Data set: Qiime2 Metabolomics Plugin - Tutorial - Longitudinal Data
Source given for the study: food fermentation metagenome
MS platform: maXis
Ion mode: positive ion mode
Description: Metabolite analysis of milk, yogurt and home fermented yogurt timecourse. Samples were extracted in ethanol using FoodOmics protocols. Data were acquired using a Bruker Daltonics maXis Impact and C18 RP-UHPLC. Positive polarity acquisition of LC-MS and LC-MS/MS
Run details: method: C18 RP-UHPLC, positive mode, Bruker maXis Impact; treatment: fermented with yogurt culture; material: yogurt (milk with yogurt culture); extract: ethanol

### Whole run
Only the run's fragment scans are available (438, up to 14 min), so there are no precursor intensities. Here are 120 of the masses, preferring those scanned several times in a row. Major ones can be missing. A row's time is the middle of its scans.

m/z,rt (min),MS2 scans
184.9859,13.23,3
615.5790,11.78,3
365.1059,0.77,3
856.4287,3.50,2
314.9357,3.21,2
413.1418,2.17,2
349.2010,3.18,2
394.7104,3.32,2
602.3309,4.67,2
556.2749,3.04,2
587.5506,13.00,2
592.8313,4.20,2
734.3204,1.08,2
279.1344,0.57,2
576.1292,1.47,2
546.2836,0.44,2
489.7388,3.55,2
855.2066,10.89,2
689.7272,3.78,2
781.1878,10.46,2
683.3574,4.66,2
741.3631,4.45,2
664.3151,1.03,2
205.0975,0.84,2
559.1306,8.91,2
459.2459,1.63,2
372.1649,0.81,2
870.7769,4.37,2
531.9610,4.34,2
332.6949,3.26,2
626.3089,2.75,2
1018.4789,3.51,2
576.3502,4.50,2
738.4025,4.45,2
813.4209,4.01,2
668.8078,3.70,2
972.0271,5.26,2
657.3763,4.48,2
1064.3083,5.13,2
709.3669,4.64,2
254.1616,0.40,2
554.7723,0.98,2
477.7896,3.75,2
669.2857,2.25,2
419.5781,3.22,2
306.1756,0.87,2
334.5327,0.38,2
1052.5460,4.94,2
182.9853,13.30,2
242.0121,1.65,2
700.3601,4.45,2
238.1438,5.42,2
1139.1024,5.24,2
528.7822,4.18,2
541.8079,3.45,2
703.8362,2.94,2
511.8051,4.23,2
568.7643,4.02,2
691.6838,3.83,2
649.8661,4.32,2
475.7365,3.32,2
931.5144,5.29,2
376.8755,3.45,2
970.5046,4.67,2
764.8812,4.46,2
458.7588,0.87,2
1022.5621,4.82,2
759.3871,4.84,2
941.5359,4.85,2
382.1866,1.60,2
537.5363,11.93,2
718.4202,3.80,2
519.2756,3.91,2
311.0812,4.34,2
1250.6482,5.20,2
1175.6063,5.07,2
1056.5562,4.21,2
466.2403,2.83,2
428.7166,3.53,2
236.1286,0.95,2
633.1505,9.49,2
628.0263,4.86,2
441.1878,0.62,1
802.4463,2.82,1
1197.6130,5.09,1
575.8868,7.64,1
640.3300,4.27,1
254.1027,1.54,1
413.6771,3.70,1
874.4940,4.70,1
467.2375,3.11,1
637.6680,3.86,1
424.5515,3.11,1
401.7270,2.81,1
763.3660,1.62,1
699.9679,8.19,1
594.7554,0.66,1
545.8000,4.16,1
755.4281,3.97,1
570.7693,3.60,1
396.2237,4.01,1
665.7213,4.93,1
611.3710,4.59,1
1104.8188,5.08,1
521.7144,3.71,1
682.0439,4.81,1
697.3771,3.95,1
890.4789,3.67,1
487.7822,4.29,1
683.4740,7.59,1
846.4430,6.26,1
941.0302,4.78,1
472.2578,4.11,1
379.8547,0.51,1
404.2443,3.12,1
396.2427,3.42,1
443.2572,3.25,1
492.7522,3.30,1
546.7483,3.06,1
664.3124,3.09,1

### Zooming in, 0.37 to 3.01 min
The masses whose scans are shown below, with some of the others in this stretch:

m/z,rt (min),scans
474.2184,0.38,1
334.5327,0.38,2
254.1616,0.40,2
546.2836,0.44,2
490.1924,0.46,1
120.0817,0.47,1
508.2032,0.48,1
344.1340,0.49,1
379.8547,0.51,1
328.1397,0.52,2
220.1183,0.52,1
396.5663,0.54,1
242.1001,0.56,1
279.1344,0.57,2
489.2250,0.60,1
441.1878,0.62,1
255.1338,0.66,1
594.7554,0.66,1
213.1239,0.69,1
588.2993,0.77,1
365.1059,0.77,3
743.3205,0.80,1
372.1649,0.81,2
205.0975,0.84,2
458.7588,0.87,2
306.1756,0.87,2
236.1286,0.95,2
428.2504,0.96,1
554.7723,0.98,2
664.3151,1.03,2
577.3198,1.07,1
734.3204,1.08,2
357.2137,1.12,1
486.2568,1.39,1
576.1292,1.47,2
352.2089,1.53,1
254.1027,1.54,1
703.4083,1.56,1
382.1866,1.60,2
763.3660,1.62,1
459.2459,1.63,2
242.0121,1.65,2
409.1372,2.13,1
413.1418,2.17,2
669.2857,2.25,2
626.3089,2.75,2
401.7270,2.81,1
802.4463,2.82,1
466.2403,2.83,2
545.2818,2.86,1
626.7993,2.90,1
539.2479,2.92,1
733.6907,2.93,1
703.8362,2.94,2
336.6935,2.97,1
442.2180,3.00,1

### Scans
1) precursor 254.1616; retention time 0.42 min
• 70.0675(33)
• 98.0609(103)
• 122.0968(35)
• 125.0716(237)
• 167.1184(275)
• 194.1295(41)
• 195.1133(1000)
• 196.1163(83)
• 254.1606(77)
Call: Tentatively Verpacamide A, NC(N)=NCCCC1NC(=O)C2CCCN2C1=O or a related isomer (C11H19N5O2, [M+H]+). Likely class: Carboxylic acids and derivatives.
Fragment ions:
- m/z 254.1606 C11H20N5O2+ precursor
- m/z 195.1133 C10H15N2O2+
- m/z 194.1295 C10H16N3O+
- m/z 167.1184 C9H15N2O+
- m/z 125.0716 C6H9N2O+
- m/z 98.0609 C5H8NO+

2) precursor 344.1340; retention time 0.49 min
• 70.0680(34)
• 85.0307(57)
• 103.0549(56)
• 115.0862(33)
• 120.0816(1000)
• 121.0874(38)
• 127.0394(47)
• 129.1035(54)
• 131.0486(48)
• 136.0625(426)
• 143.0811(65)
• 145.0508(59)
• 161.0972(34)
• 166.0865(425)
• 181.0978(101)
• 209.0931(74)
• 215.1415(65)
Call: Tentative composition C15H22NO8+.
Fragment ions:
- m/z 166.0865 C9H12NO2+
- m/z 145.0508 C6H9O4+
- m/z 131.0486 C9H7O+
- m/z 127.0394 C6H7O3+
- m/z 120.0816 C8H10N+
- m/z 103.0549 C8H7+
Structure candidates for C15H21NO8 [M+H]+, most likely first:
- O=C(O)C(Cc1ccccc1)NC(=O)C(O)C(O)C(O)C(O)CO 0.21
- other 0.79

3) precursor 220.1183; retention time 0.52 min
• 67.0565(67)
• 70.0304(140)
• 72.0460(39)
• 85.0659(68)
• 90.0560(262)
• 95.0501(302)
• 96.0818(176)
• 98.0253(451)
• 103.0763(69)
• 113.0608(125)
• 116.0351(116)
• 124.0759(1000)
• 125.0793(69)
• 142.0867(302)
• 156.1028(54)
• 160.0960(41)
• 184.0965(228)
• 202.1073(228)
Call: C9H17NO5, seen as [M+H]+; assigned to pantothenic acid, CC(C)(CO)C(O)C(=O)NCCC(=O)O.
Fragment ions:
- m/z 202.1073 C9H16NO4+
- m/z 184.0965 C9H14NO3+
- m/z 156.1028 C8H14NO2+
- m/z 142.0867 C7H12NO2+
- m/z 124.0759 C7H10NO+
- m/z 116.0351 C4H6NO3+ (piece *C(=O)NCCC(=O)O)
- m/z 113.0608 C6H9O2+
- m/z 103.0763 C5H11O2+ (piece *C(O)C(C)(C)CO)
- m/z 96.0818 C6H10N+
- m/z 95.0501 C6H7O+
- m/z 90.0560 C3H8NO2+
- m/z 85.0659 C5H9O+
Structure candidates for C9H17NO5 [M+H]+, most likely first:
- pantothenic acid, CC(C)(CO)C(O)C(=O)NCCC(=O)O 0.95
- other 0.05

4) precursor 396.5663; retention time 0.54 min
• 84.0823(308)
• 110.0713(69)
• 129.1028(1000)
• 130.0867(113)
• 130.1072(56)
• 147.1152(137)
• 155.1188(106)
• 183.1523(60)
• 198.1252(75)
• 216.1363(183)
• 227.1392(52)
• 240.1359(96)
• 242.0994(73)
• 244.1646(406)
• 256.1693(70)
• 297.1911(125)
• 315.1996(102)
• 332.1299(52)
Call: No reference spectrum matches. No confident formula. Small ions: 155.1188 C8H15N2O+, 130.0867 C6H12NO2+, 129.1028 C6H13N2O+, 110.0713 C5H8N3+.

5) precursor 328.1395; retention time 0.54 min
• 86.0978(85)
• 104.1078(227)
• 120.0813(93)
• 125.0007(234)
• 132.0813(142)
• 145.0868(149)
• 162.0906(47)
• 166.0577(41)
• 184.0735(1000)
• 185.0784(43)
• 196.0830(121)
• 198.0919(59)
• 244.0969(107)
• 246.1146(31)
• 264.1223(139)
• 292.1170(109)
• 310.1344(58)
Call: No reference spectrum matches. Ranked ion formulas (unconfirmed): C15H22NO7+, score 0.60. Assuming C15H22NO7+: fragments: 244.0969 C14H14NO3+, 198.0919 C13H12NO+, 196.0830 C6H14NO6+, 145.0868 C7H13O3+.

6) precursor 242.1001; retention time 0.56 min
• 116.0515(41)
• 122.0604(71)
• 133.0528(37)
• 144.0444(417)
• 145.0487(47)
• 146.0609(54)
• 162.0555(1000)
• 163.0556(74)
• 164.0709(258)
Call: Elutes with scan 3, and the two masses fit one molecule, C9H17NO5, as [M+H]+ there and [M+Na]+ here. That would make the ion C9H17NNaO5+.

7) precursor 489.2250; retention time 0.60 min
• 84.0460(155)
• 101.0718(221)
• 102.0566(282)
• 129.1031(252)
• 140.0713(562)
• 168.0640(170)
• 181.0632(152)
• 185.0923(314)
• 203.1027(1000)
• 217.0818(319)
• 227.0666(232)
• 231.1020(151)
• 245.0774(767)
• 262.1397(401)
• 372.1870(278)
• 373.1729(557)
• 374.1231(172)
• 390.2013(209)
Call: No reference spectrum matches. No confident formula. Small ions: 140.0713 C7H10NO2+, 129.1031 C6H13N2O+, 101.0718 C4H9N2O+.

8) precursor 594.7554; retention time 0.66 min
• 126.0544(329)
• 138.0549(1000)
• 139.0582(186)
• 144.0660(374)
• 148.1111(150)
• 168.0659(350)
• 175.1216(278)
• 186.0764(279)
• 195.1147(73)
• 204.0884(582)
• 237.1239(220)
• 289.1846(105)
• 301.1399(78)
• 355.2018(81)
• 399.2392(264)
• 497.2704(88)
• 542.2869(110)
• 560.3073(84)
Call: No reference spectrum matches. No confident formula. Small ions: 168.0659 C8H10NO3+, 144.0660 C6H10NO3+.

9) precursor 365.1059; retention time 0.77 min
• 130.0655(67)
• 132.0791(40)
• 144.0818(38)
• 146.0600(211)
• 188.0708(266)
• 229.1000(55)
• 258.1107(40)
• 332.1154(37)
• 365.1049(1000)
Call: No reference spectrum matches. No confident formula. Small ions: 144.0818 C10H10N+, 130.0655 C9H8N+.

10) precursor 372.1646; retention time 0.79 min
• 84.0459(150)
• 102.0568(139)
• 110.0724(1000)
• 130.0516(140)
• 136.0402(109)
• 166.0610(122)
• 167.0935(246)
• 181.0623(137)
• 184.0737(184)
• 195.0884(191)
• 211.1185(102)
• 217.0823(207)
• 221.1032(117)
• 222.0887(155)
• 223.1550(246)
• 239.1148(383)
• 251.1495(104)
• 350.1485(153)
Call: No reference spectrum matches. No confident formula. Small ions: 167.0935 C7H11N4O+, 166.0610 C7H8N3O2+.

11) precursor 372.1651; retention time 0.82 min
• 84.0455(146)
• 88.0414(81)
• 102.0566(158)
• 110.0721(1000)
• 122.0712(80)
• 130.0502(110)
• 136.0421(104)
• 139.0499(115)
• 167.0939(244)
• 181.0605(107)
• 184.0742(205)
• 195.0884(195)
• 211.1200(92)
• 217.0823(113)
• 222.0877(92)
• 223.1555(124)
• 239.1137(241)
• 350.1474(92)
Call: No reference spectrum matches. No confident formula. Small ions: 130.0502 C5H8NO3+, 122.0712 C6H8N3+.

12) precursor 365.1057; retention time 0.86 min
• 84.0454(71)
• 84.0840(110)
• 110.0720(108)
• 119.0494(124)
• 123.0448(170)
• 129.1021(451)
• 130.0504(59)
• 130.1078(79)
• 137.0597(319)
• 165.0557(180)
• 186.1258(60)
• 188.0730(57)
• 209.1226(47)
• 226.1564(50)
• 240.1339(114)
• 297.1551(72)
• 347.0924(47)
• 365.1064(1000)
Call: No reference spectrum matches. No confident formula. Small ions: 130.0504 C5H8NO3+, 123.0448 C7H7O2+.

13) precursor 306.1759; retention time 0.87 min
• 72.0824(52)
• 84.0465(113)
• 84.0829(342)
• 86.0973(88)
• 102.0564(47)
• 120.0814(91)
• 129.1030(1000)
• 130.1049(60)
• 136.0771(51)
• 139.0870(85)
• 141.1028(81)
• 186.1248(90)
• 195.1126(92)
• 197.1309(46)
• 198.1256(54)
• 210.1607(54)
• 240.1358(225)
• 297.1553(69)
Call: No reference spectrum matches. No confident formula. Small ions: 141.1028 C7H13N2O+, 139.0870 C7H11N2O+, 86.0973 C5H12N+.

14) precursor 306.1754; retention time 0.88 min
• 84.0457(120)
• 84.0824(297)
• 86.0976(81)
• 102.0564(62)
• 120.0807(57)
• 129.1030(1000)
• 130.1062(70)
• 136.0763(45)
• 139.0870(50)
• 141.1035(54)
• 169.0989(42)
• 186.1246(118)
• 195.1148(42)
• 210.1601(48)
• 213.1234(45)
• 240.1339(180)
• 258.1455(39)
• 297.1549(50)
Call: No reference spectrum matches. No confident formula.

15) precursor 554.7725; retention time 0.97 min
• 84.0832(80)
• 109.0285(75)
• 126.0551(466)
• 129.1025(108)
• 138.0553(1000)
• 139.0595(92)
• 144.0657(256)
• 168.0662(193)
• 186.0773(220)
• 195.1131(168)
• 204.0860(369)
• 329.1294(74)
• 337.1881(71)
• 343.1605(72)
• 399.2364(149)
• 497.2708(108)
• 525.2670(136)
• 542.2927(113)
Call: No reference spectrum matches. No confident formula. Small ions: 168.0662 C8H10NO3+, 144.0657 C6H10NO3+, 138.0553 C7H8NO2+, 129.1025 C6H13N2O+, 126.0551 C6H8NO2+, 109.0285 C6H5O2+.

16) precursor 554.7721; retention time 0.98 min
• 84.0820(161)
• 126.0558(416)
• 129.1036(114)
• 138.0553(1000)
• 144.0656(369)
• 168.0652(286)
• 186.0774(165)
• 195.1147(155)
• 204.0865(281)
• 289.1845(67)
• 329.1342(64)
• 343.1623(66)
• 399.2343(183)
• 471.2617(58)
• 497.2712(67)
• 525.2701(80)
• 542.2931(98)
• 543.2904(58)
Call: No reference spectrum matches. No confident formula. Small ions: 144.0656 C6H10NO3+, 138.0553 C7H8NO2+, 126.0558 C6H8NO2+.

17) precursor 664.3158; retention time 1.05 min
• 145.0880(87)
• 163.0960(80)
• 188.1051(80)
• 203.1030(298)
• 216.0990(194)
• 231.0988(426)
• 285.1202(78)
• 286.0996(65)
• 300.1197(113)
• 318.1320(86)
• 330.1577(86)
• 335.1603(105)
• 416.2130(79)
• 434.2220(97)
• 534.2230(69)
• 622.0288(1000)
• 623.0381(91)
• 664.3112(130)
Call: Ion C26H46N7O13+, likely [M+H]+ of C26H45N7O13; structure open. A better scan would help confirm this.
Fragment ions:
- m/z 664.3112 C26H46N7O13+ precursor
- m/z 534.2230 C24H32N5O9+
- m/z 434.2220 C12H32N7O10+
- m/z 416.2130 C16H34NO11+
- m/z 335.1603 C17H23N2O5+
- m/z 330.1577 C16H20N5O3+
- m/z 318.1320 C13H16N7O3+
- m/z 300.1197 C12H18N3O6+
- m/z 286.0996 C6H16N5O8+
- m/z 285.1202 C11H17N4O5+
- m/z 203.1030 C8H15N2O4+
Structure candidates for C26H45N7O13 [M+H]+, most likely first:
- CC(C)CC(NC(=O)C(CO)NC(=O)C(CCC(N)=O)NC(=O)C(CO)NC(=O)C(CCC(=O)O)NC(=O)C(N)C(C)O)C(=O)O (in silico) 0.10
- other 0.90

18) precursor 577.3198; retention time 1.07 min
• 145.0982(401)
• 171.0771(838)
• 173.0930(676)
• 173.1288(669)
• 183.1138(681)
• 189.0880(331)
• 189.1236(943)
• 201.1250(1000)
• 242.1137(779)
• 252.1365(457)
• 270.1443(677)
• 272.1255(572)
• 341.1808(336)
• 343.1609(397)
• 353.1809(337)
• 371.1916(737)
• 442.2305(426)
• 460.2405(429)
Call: [M+H]+ of C24H44N6O10; probably CC(NC(=O)C(NC(=O)C(CO)NC(=O)C(NC(=O)C(N)C(C)C)C(C)O)C(C)O)C(=O)NC(C(=O)O)C(C)C or a near isomer.
Fragment ions:
- m/z 460.2405 C19H34N5O8+
- m/z 442.2305 C19H32N5O7+
- m/z 371.1916 C15H31O10+
- m/z 353.1809 C15H29O9+
- m/z 341.1808 C14H29O9+
- m/z 272.1255 C11H18N3O5+
- m/z 270.1443 C10H18N6O3+•
- m/z 252.1365 C14H20O4+•
- m/z 242.1137 C10H16N3O4+
- m/z 201.1250 C9H17N2O3+
- m/z 189.1236 C8H17N2O3+
- m/z 183.1138 C9H15N2O2+
- m/z 173.1288 C8H17N2O2+
- m/z 173.0930 C7H13N2O3+
- m/z 171.0771 C7H11N2O3+
- m/z 145.0982 C6H13N2O2+

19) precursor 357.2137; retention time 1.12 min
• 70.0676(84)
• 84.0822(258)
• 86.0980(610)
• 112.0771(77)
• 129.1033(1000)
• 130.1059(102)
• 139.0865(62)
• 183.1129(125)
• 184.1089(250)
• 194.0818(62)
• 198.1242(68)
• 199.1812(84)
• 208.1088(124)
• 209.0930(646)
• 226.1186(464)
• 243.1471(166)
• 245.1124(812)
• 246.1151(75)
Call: Tentative composition C16H29N4O5+.
Fragment ions:
- m/z 226.1186 C10H16N3O3+
- m/z 209.0930 C10H13N2O3+
- m/z 208.1088 C10H14N3O2+
- m/z 199.1812 C11H23N2O+
- m/z 198.1242 C9H16N3O2+
- m/z 194.0818 C10H12NO3+
- m/z 184.1089 C8H14N3O2+
- m/z 183.1129 C9H15N2O2+
- m/z 139.0865 C7H11N2O+
- m/z 129.1033 C6H13N2O+

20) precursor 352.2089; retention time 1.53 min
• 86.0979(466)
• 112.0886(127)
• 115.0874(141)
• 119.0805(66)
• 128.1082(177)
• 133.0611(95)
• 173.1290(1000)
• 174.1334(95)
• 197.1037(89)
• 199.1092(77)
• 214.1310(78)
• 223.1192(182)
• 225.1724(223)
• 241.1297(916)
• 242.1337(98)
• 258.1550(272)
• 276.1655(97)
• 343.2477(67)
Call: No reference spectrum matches. No confident formula. Small ions: 173.1290 C8H17N2O2+, 115.0874 C5H11N2O+.

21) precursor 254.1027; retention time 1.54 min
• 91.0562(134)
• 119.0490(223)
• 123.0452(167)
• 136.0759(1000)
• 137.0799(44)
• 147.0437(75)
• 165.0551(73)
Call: Tentatively N-Lactoyl-tyrosine (N-Lac-Tyr), CC(O)C(=O)NC(Cc1ccc(O)cc1)C(=O)O (C12H15NO5, [M+H]+).
Fragment ions:
- m/z 165.0551 C9H9O3+
- m/z 147.0437 C9H7O2+
- m/z 136.0759 C8H10NO+
- m/z 123.0452 C7H7O2+
- m/z 119.0490 C8H7O+
Structure candidates for C12H15NO5 [M+H]+, most likely first:
- N-Lactoyl-tyrosine (N-Lac-Tyr), CC(O)C(=O)NC(Cc1ccc(O)cc1)C(=O)O 0.67
- other 0.33

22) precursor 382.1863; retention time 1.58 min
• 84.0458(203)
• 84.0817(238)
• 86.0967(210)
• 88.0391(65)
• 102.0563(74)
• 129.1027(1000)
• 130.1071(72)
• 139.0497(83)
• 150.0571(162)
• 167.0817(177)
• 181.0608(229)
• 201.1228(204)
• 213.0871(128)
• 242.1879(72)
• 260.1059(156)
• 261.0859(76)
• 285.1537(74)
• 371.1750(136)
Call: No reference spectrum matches. No confident formula. Small ions: 129.1027 C6H13N2O+, 88.0391 C3H6NO2+, 86.0967 C5H12N+, 84.0817 C5H10N+.

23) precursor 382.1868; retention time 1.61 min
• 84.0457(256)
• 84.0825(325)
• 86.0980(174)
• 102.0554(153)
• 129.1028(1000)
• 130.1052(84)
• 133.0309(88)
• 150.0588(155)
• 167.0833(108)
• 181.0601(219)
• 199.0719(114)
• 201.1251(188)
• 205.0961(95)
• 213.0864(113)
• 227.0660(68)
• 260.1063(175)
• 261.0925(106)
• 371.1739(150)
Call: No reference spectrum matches. No confident formula. Small ions: 129.1028 C6H13N2O+, 102.0554 C4H8NO2+.

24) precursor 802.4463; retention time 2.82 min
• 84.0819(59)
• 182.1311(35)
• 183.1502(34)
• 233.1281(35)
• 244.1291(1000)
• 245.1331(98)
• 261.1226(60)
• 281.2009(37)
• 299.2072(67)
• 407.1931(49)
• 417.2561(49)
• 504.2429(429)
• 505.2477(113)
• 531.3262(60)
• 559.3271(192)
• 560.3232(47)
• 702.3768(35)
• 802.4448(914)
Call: Tentatively CC(NC(=O)C(N)CCCCN)C(=O)NC(C(=O)N1CCCC1C(=O)NC(Cc1ccc(O)cc1)C(=O)N1CCCC1C(=O)NC(CCC(N)=O)C(=O)O)C(C)C or a related isomer (C38H59N9O10, [M+H]+).
Fragment ions:
- m/z 802.4448 C38H60N9O10+ precursor
- m/z 531.3262 C22H43N8O7+
- m/z 504.2429 C19H34N7O9+
- m/z 244.1291 C10H18N3O4+
- m/z 84.0819 C5H10N+

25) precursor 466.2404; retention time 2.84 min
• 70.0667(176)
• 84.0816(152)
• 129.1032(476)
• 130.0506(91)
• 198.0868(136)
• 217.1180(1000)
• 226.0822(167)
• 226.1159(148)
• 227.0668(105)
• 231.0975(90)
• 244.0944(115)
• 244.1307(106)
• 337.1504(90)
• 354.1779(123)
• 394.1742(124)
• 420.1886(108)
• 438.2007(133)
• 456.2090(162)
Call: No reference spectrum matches. No confident formula. Small ions: 130.0506 C5H8NO3+, 129.1032 C6H13N2O+, 84.0816 C5H10N+.

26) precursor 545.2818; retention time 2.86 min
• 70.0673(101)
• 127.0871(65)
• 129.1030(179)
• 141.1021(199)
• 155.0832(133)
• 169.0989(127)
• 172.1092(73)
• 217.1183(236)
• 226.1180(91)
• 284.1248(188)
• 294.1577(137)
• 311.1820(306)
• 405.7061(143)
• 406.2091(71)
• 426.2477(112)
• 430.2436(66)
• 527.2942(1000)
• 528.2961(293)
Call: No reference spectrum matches. No confident formula. Small ions: 129.1030 C6H13N2O+, 127.0871 C6H11N2O+.

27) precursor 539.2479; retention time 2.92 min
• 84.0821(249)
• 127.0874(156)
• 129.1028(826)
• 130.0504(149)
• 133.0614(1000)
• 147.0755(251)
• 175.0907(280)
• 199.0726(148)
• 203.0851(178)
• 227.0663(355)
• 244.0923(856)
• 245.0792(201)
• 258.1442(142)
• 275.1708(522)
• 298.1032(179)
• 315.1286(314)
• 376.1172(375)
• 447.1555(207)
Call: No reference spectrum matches. No confident formula. Small ions: 130.0504 C5H8NO3+, 129.1028 C6H13N2O+, 127.0874 C6H11N2O+.

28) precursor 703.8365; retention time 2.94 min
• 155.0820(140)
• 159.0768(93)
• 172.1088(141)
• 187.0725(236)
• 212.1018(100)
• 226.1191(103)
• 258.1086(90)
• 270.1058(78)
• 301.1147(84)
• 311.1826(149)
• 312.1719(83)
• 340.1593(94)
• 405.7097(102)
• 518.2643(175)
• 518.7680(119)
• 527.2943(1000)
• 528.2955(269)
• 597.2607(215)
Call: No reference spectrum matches. No confident formula. Small ions: 172.1088 C7H14N3O2+, 159.0768 C6H11N2O3+, 155.0820 C7H11N2O2+.

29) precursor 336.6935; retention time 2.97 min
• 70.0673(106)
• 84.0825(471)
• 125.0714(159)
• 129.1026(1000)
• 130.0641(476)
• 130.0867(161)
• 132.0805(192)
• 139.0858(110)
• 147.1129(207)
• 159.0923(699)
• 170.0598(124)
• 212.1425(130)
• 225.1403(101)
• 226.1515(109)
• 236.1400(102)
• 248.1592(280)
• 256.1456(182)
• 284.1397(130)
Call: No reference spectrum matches. No confident formula. Small ions: 130.0867 C6H12NO2+, 129.1026 C6H13N2O+, 125.0714 C6H9N2O+.

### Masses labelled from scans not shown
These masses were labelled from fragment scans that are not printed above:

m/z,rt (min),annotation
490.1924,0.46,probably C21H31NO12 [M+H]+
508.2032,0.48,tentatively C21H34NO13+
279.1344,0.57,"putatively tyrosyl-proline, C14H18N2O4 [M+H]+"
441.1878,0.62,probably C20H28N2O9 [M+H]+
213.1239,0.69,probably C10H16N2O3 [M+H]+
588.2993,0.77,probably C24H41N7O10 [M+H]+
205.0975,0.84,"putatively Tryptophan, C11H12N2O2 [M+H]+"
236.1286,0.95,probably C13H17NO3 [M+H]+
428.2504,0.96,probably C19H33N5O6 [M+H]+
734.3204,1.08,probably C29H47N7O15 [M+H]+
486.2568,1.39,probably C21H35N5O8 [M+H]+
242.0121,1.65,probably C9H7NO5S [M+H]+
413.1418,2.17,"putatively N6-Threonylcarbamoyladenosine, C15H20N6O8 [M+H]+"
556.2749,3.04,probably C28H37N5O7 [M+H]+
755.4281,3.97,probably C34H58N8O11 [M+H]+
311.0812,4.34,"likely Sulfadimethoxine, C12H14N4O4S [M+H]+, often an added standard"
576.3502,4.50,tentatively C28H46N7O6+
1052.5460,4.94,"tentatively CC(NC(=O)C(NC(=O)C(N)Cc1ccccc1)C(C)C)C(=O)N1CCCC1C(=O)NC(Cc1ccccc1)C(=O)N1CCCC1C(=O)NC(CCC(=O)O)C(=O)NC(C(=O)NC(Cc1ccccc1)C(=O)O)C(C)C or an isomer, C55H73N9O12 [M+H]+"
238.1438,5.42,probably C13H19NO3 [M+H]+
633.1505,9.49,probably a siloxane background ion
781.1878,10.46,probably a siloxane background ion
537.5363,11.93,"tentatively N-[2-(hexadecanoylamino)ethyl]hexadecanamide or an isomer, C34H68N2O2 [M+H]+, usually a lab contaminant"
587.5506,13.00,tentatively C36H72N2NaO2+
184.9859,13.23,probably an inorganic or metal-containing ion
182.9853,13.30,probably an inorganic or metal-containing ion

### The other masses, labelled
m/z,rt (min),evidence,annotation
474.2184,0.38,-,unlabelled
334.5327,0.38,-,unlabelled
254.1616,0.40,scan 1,"tentatively Verpacamide A or an isomer, C11H19N5O2 [M+H]+"
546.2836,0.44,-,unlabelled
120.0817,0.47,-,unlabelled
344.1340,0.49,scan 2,tentatively C15H22NO8+
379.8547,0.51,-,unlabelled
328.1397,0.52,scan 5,unlabelled
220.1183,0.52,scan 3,"pantothenic acid, C9H17NO5 [M+H]+"
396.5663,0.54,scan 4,unlabelled
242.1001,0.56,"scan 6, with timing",probably [M+Na]+ of the molecule that gives 220.1183 (pantothenic acid)
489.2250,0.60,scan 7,unlabelled
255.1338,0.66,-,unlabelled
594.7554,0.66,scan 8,unlabelled
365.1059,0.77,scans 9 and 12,unlabelled
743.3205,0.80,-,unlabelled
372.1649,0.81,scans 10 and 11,unlabelled
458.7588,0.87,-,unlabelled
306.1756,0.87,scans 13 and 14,unlabelled
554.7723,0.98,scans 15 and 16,unlabelled
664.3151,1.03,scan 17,probably C26H45N7O13 [M+H]+
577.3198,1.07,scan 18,"likely CC(NC(=O)C(NC(=O)C(CO)NC(=O)C(NC(=O)C(N)C(C)C)C(C)O)C(C)O)C(=O)NC(C(=O)O)C(C)C or an isomer, C24H44N6O10 [M+H]+"
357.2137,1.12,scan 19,tentatively C16H29N4O5+
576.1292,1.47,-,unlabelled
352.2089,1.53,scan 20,unlabelled
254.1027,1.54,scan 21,"tentatively N-Lactoyl-tyrosine (N-Lac-Tyr), C12H15NO5 [M+H]+"
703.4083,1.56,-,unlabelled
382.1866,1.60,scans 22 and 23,unlabelled
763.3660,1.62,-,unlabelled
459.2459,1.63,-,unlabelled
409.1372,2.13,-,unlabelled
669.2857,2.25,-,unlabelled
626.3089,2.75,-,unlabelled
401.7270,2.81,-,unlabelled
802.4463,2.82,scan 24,"tentatively CC(NC(=O)C(N)CCCCN)C(=O)NC(C(=O)N1CCCC1C(=O)NC(Cc1ccc(O)cc1)C(=O)N1CCCC1C(=O)NC(CCC(N)=O)C(=O)O)C(C)C or an isomer, C38H59N9O10 [M+H]+"
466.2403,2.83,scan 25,unlabelled
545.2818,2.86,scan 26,unlabelled
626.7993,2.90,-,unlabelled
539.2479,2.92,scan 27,unlabelled
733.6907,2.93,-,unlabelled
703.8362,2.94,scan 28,unlabelled
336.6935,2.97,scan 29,unlabelled
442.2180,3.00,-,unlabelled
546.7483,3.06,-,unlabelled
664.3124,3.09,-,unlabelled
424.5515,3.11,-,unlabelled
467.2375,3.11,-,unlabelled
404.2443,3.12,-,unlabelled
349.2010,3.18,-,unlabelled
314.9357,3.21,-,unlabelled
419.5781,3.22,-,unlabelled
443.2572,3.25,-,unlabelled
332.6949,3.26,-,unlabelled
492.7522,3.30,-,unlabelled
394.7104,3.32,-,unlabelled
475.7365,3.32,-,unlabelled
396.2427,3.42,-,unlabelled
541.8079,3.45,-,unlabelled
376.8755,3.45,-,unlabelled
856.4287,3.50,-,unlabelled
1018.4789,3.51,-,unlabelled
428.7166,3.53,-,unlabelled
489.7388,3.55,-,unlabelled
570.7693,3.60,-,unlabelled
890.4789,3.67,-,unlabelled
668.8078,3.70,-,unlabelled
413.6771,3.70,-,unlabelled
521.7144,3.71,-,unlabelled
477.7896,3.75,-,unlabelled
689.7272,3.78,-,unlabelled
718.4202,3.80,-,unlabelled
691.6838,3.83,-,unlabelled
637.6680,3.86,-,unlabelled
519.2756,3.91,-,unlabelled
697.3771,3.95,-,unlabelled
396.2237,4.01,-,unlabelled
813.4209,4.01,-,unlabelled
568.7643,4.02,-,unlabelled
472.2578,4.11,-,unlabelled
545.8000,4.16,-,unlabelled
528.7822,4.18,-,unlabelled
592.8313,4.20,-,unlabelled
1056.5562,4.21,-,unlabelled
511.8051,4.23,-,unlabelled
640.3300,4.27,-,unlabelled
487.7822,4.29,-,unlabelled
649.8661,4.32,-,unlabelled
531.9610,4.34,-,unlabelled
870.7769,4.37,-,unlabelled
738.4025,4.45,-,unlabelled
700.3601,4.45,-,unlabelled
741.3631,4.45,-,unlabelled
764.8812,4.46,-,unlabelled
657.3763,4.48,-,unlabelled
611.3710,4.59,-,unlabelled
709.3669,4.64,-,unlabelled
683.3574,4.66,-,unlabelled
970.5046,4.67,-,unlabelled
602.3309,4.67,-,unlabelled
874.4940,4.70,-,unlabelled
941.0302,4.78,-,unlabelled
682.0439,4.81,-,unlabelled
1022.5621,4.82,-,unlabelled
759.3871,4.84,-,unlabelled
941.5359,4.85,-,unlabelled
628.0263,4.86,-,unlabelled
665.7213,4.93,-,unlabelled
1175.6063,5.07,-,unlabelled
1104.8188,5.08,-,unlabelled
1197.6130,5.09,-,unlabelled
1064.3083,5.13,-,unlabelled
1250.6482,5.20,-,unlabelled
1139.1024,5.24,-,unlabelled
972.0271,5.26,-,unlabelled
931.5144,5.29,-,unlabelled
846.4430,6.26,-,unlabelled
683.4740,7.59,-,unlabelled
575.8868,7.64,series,"likely a PEG-type polymer or detergent, in a series with steps of C2H4O"
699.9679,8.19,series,"likely a PEG-type polymer or detergent, in a series with steps of C2H4O"
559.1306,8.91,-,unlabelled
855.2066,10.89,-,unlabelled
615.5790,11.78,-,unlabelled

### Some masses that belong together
- At 0.52 min, 2 masses probably come from one molecule, pantothenic acid (C9H17NO5): 220.1183 [M+H]+ and 242.1001 [M+Na]+.